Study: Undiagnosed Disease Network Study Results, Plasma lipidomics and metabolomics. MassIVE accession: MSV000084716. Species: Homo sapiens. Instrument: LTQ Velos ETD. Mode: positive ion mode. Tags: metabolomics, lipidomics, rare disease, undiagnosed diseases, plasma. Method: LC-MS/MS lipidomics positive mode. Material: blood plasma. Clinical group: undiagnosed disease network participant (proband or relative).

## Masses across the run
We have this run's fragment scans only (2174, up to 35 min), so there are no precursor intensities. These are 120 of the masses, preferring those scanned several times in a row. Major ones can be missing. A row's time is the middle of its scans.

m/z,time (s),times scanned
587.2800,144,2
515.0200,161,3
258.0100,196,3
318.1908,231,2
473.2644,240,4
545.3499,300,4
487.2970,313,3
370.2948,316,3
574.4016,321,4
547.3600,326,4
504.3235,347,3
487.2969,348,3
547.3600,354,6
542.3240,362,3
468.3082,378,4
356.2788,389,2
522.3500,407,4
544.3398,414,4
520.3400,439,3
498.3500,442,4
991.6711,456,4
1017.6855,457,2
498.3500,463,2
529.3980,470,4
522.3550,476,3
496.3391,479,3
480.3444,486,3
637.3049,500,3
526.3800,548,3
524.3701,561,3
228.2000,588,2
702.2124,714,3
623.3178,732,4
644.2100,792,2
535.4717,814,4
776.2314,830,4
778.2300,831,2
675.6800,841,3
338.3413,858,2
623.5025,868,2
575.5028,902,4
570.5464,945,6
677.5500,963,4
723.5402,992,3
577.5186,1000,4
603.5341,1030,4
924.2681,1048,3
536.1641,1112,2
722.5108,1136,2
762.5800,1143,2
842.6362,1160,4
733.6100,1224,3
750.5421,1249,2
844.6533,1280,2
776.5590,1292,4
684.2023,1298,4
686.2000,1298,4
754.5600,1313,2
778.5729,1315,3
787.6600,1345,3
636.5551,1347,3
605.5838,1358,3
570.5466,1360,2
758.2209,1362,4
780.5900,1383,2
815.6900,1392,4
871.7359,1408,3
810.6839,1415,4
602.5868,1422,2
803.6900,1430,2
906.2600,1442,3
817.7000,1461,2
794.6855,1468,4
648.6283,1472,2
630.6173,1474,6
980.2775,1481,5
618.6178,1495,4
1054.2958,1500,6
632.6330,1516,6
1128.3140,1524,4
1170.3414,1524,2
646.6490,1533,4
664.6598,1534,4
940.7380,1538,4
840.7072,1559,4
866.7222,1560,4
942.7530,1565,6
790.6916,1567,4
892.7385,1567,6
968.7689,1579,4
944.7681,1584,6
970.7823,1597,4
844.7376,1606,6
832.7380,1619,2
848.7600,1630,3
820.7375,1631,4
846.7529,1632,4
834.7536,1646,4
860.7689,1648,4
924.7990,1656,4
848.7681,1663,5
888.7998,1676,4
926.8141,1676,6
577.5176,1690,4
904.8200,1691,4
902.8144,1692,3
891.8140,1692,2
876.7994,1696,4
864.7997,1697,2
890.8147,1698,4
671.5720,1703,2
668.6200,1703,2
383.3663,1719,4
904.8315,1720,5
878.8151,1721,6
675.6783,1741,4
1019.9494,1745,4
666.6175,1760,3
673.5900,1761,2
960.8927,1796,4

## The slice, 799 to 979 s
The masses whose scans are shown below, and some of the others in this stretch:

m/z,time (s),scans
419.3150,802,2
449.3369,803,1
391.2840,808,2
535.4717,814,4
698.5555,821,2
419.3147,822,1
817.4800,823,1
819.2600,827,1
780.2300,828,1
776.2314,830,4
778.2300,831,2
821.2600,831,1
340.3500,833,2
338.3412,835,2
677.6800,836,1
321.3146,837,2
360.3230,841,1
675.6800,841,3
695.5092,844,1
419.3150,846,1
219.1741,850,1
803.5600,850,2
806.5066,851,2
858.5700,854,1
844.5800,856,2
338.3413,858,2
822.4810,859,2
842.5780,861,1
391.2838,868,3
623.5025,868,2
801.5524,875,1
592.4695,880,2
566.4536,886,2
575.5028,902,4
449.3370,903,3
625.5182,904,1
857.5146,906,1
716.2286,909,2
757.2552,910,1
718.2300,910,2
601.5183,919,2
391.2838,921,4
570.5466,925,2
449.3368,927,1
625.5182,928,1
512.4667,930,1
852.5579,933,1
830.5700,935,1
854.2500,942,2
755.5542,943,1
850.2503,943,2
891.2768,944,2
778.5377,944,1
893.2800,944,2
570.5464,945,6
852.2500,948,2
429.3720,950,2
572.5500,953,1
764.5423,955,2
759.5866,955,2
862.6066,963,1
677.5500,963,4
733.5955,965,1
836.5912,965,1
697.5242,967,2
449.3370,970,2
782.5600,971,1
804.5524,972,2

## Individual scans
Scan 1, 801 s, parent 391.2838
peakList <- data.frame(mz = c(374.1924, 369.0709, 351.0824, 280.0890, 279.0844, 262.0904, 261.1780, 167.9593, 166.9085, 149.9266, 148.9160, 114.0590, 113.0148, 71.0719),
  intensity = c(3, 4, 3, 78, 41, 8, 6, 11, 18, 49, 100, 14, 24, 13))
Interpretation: Best ion formula, uncertain: C24H39O4+. This scan alone may not settle the call. Some main peaks are unassigned, so the spectrum may be mixed.

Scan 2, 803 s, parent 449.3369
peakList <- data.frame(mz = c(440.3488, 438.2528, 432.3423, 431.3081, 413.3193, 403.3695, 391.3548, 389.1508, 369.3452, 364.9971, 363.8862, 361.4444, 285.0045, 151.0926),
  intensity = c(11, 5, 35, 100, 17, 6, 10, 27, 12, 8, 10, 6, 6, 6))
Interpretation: Best ion formula, uncertain: C26H45N2O4+. This scan alone may not settle the call. Some main peaks are unassigned, so the spectrum may be mixed.

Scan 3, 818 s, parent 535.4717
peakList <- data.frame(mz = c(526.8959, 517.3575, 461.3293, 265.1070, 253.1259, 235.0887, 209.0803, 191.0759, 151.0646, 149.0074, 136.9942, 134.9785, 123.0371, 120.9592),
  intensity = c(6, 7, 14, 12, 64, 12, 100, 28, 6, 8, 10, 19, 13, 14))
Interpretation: Best ion formula, uncertain: C34H63O4+. Some main peaks are unassigned, so the spectrum may be mixed.

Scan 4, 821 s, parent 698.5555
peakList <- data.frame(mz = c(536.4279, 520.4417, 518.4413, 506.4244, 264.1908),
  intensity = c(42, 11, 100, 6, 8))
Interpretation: Ion C40H76NO8+, likely [M+H]+ of C40H75NO8; structure open. This scan alone may not settle the call.
Fragment ions: 518.4413 = C29H60NO6+

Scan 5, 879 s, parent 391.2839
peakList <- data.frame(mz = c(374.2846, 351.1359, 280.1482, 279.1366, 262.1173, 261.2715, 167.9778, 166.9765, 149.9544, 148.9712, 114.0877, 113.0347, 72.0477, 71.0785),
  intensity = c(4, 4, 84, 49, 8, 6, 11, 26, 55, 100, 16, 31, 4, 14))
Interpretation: Best ion formula, uncertain: C24H39O4+. This scan alone may not settle the call. Some main peaks are unassigned, so the spectrum may be mixed.

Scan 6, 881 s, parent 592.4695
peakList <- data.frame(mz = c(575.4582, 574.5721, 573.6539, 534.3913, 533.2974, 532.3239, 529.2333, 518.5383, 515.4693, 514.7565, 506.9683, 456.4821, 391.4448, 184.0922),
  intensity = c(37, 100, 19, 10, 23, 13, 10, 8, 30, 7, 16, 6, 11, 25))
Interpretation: Composition C32H67NO6P+; not identified further. This scan alone may not settle the call. Some main peaks are unassigned, so the spectrum may be mixed.

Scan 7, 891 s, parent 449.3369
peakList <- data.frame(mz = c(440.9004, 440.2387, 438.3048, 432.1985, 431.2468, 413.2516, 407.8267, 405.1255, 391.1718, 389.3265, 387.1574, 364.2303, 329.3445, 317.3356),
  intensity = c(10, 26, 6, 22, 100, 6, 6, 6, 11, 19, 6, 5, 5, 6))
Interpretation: Best ion formula, uncertain: C26H45N2O4+. This scan alone may not settle the call. Some main peaks are unassigned, so the spectrum may be mixed.

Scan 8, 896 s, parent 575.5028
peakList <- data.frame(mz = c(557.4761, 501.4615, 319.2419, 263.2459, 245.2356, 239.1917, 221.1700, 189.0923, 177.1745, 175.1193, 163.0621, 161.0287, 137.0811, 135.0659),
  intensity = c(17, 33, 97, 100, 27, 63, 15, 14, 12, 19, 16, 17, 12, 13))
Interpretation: Best ion formula, uncertain: C37H67O4+. This scan alone may not settle the call. Some main peaks are unassigned, so the spectrum may be mixed.

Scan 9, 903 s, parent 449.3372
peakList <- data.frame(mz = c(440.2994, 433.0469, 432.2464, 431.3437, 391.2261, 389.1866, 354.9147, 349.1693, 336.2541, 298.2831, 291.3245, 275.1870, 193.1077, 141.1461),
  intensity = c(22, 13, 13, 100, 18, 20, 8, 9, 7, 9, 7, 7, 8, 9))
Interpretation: Best ion formula, uncertain: C26H45N2O4+. This scan alone may not settle the call. Some main peaks are unassigned, so the spectrum may be mixed.

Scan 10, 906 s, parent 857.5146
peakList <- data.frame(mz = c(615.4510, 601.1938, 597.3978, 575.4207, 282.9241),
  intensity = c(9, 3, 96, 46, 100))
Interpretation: Best ion formula, uncertain: C43H79NaO13P+. Likely class: Glycerophospholipids. This scan alone may not settle the call.
Fragment ions: 615.4510 = C36H65NaO4P+

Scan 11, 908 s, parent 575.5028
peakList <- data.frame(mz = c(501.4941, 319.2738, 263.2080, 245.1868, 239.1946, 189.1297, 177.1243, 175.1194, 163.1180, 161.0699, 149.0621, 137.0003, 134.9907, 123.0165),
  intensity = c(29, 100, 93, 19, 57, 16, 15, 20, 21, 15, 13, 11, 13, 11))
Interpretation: Best ion formula, uncertain: C37H67O4+. This scan alone may not settle the call. Some main peaks are unassigned, so the spectrum may be mixed.

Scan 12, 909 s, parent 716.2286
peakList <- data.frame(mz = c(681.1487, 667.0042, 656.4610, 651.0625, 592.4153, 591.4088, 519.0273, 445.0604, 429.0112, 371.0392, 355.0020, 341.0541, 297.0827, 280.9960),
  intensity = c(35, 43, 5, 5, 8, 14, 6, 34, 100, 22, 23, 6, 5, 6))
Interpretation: Reads as siloxane background ion. This scan alone may not settle the call.

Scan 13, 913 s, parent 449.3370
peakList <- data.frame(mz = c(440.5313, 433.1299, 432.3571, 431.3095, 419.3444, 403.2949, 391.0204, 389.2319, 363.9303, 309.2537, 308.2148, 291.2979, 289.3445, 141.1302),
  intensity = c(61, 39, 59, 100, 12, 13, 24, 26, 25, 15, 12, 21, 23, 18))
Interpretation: Best ion formula, uncertain: C26H45N2O4+. This scan alone may not settle the call. Some main peaks are unassigned, so the spectrum may be mixed.

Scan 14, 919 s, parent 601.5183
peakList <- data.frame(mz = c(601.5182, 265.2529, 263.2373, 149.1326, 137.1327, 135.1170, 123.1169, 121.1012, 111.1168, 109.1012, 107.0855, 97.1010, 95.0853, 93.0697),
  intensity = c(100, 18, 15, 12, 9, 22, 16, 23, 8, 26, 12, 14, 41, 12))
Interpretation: Ion C39H69O4+, likely [M+H-H2O]+ of C39H70O5; structure open.
Fragment ions: 93.0697 = C7H9+; 95.0853 = C7H11+; 97.1010 = C7H13+; 107.0855 = C8H11+; 109.1012 = C8H13+; 111.1168 = C8H15+; 121.1012 = C9H13+; 123.1169 = C9H15+; 135.1170 = C10H15+; 137.1327 = C10H17+; 149.1326 = C11H17+; 263.2373 = C18H31O+; 265.2529 = C18H33O+; 601.5182 = C39H69O4+ precursor

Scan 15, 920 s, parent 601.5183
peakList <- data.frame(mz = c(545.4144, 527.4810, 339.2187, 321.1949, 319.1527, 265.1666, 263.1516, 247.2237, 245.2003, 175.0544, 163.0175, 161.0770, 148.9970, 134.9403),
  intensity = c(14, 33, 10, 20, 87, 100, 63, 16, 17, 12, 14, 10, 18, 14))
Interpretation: Best ion formula, uncertain: C39H69O4+. This scan alone may not settle the call. Some main peaks are unassigned, so the spectrum may be mixed.

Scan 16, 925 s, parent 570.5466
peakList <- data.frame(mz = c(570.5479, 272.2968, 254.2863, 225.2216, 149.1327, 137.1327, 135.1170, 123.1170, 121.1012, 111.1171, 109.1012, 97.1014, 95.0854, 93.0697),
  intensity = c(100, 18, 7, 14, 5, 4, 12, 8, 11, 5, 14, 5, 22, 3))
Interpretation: By mass alone: 149.1327 C11H17+, 137.1327 C10H17+, 135.1170 C10H15+, 123.1170 C9H15+, 121.1012 C9H13+, 111.1171 C8H15+, 109.1012 C8H13+, 97.1014 C7H13+, 95.0854 C7H11+, 93.0697 C7H9+.

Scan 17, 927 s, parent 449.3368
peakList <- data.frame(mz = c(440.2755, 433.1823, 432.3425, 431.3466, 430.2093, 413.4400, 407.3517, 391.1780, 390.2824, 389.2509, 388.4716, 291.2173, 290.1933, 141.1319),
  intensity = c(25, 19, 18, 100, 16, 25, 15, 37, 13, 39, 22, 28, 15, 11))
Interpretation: Best ion formula, uncertain: C26H45N2O4+. This scan alone may not settle the call. Some main peaks are unassigned, so the spectrum may be mixed.

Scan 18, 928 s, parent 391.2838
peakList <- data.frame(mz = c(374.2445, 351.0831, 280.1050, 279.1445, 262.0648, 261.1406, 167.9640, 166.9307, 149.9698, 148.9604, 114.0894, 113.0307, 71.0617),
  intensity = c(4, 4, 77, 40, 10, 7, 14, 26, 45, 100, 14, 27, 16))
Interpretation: Best ion formula, uncertain: C24H39O4+. This scan alone may not settle the call. Some main peaks are unassigned, so the spectrum may be mixed.

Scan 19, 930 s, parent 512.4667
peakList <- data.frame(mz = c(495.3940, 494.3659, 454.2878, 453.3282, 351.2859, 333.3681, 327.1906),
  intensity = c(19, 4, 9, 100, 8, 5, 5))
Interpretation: Best ion formula, uncertain: C31H62NO4+. This scan alone may not settle the call. Some main peaks are unassigned, so the spectrum may be mixed.

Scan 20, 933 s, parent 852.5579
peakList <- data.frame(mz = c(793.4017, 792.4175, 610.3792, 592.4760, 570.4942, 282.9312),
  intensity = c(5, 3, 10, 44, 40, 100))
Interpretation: Best ion formula, uncertain: C43H83NO13P+. Another ion of the same compound would help confirm this. Some main peaks are unassigned, so the spectrum may be mixed.

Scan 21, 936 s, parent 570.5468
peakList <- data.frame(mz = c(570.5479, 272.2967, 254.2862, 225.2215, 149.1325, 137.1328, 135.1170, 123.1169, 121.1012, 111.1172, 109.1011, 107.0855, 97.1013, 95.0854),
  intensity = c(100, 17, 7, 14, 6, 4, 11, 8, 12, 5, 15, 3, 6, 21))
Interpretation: By mass alone: 149.1325 C11H17+, 137.1328 C10H17+, 135.1170 C10H15+, 123.1169 C9H15+, 121.1012 C9H13+, 111.1172 C8H15+, 109.1011 C8H13+, 107.0855 C8H11+, 97.1013 C7H13+, 95.0854 C7H11+.

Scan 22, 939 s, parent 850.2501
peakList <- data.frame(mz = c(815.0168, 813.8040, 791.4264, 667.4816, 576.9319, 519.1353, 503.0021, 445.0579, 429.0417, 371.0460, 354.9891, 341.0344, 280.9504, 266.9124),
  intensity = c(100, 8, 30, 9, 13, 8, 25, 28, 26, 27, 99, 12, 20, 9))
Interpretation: Reads as siloxane background ion. This scan alone may not settle the call.

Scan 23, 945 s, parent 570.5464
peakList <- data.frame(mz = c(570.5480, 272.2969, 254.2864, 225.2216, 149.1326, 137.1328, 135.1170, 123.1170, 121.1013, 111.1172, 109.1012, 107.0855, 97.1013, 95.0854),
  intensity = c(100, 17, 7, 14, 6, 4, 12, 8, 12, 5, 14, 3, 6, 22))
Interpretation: By mass alone: 149.1326 C11H17+, 137.1328 C10H17+, 135.1170 C10H15+, 123.1170 C9H15+, 121.1013 C9H13+, 111.1172 C8H15+, 109.1012 C8H13+, 107.0855 C8H11+, 97.1013 C7H13+, 95.0854 C7H11+.

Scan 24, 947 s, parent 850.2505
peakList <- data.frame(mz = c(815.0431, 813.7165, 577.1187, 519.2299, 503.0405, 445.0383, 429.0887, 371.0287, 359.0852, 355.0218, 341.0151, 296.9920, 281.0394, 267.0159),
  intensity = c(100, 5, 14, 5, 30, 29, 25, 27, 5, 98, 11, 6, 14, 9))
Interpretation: Reads as siloxane background ion. This scan alone may not settle the call.

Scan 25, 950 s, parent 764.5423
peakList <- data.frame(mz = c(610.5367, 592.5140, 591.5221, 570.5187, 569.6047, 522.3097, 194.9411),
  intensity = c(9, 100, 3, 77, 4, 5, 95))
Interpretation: Best ion formula, uncertain: C40H79NO10P+. This scan alone may not settle the call.
Fragment ions: 592.5140 = C33H70NO7+

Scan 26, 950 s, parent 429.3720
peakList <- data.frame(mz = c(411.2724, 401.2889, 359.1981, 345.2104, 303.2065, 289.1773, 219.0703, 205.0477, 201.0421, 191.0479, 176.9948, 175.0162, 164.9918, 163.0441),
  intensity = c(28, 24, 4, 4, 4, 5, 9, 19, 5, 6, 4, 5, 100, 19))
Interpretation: Composition C29H49O2+; not identified further. This scan alone may not settle the call. Some main peaks are unassigned, so the spectrum may be mixed.

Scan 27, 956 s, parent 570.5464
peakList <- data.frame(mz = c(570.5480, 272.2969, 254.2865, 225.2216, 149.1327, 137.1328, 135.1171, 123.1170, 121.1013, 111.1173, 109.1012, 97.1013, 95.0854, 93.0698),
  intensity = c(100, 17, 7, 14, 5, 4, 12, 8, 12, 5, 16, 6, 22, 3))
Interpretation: By mass alone: 149.1327 C11H17+, 137.1328 C10H17+, 135.1171 C10H15+, 123.1170 C9H15+, 121.1013 C9H13+, 111.1173 C8H15+, 109.1012 C8H13+, 97.1013 C7H13+, 95.0854 C7H11+, 93.0698 C7H9+.

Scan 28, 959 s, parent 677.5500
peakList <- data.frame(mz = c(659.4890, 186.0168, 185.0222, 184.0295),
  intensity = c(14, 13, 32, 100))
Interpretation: Best ion formula, uncertain: C37H76N2O6P+. What was isolated is the M+2 isotope of that ion.

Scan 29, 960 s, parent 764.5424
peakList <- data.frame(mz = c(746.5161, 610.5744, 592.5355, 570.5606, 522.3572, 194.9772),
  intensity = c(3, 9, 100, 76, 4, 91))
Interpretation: Best ion formula, uncertain: C40H79NO10P+.
Fragment ions: 522.3572 = C26H53NO7P+; 570.5606 = C39H72NO+

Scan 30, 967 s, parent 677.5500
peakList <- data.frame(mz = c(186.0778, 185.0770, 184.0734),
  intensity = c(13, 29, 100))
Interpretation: Best ion formula, uncertain: C37H76N2O6P+. What was isolated is the M+2 isotope of that ion.

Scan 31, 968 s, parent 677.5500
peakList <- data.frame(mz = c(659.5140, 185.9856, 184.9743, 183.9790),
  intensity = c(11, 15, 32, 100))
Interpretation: Reads as inorganic or metal-containing ion.

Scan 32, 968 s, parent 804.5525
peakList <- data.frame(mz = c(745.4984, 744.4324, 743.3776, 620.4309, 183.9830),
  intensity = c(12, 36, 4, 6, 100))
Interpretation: Best ion formula, uncertain: C46H79NO8P+. This scan alone may not settle the call. Some main peaks are unassigned, so the spectrum may be mixed.

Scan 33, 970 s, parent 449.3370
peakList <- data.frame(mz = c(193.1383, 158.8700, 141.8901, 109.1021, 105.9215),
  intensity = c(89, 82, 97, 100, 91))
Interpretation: Best ion formula, uncertain: C26H45N2O4+. This scan alone may not settle the call.

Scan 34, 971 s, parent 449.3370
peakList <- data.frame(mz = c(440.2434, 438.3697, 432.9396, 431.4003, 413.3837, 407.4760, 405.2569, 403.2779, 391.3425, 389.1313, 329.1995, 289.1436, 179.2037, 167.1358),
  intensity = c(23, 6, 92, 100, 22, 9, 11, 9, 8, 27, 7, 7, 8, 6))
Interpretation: Best ion formula, uncertain: C26H45N2O4+. This scan alone may not settle the call. Some main peaks are unassigned, so the spectrum may be mixed.

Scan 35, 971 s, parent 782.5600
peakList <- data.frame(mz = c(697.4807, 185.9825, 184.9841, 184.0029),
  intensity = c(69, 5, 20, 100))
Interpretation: Tentatively the lipid PC 36:5 (C44H78NO8P, [M+H]+). What was isolated is the M+2 isotope of that ion.

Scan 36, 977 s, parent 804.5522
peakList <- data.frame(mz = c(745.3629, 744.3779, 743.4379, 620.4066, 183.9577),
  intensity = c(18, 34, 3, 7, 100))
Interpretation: Composition C46H79NO8P+; not identified further. This scan alone may not settle the call. Some main peaks are unassigned, so the spectrum may be mixed.

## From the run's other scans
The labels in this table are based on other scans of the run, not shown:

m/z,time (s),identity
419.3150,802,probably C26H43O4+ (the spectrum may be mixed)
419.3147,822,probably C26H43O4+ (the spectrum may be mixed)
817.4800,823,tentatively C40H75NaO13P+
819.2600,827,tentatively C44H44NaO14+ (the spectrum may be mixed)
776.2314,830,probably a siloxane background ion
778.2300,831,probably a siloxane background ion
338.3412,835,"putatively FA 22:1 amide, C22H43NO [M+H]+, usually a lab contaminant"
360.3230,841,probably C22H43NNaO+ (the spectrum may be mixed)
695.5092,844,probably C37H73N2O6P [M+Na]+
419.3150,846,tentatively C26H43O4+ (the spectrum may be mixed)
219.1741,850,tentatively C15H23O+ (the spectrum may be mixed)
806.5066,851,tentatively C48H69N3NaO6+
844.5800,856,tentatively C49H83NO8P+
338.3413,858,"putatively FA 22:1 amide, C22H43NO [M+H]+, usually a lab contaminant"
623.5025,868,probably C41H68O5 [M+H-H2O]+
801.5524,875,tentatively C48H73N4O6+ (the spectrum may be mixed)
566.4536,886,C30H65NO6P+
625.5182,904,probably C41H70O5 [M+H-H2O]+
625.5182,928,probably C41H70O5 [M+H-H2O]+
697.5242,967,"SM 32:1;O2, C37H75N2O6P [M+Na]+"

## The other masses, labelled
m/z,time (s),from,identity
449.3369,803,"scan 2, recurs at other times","tentatively C26H45N2O4+ (the spectrum may be mixed) (perhaps background, or a peak's tail)"
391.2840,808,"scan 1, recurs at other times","tentatively C24H39O4+ (the spectrum may be mixed) (perhaps background, or a peak's tail)"
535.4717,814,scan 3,tentatively C34H63O4+ (the spectrum may be mixed)
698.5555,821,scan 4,probably C40H75NO8 [M+H]+
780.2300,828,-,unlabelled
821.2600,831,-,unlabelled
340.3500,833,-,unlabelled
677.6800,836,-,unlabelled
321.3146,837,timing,"probably [M+H-NH3]+ of the molecule that gives 338.3412 (putatively FA 22:1 amide), usually a lab contaminant"
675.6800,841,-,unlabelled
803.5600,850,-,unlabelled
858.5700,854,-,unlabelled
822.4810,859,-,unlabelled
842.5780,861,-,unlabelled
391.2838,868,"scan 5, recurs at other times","tentatively C24H39O4+ (the spectrum may be mixed) (perhaps background, or a peak's tail)"
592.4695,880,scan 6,probably C32H67NO6P+ (the spectrum may be mixed)
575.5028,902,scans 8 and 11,tentatively C37H67O4+ (the spectrum may be mixed)
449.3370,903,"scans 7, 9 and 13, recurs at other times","tentatively C26H45N2O4+ (the spectrum may be mixed) (perhaps background, or a peak's tail)"
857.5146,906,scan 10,tentatively C43H79NaO13P+
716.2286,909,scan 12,probably a siloxane background ion
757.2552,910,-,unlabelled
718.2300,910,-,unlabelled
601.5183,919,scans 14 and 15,probably C39H70O5 [M+H-H2O]+
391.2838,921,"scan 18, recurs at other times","tentatively C24H39O4+ (the spectrum may be mixed) (perhaps background, or a peak's tail)"
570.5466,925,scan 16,unlabelled
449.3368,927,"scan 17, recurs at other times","tentatively C26H45N2O4+ (the spectrum may be mixed) (perhaps background, or a peak's tail)"
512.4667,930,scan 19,tentatively C31H62NO4+ (the spectrum may be mixed)
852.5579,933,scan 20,tentatively C43H83NO13P+ (the spectrum may be mixed)
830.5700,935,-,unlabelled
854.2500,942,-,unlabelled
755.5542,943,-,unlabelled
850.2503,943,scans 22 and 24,probably a siloxane background ion
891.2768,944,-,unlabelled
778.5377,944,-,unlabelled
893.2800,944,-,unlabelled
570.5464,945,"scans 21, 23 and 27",unlabelled
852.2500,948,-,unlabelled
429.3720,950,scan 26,probably C29H49O2+ (the spectrum may be mixed)
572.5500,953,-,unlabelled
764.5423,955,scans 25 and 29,tentatively C40H79NO10P+
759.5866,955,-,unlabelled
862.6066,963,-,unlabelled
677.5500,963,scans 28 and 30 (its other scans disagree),perhaps an isotope peak of C37H76N2O6P+
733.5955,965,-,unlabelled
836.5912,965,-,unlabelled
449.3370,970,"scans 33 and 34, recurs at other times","tentatively C26H45N2O4+ (perhaps background, or a peak's tail)"
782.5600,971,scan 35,perhaps an isotope peak of C44H79NO8P+
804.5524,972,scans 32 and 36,tentatively C46H79NO8P+ (the spectrum may be mixed)

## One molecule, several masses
- At 835 s, 2 masses probably come from one molecule, putatively FA 22:1 amide (C22H43NO), usually a lab contaminant: 338.3412 [M+H]+ and 321.3146 [M+H-NH3]+.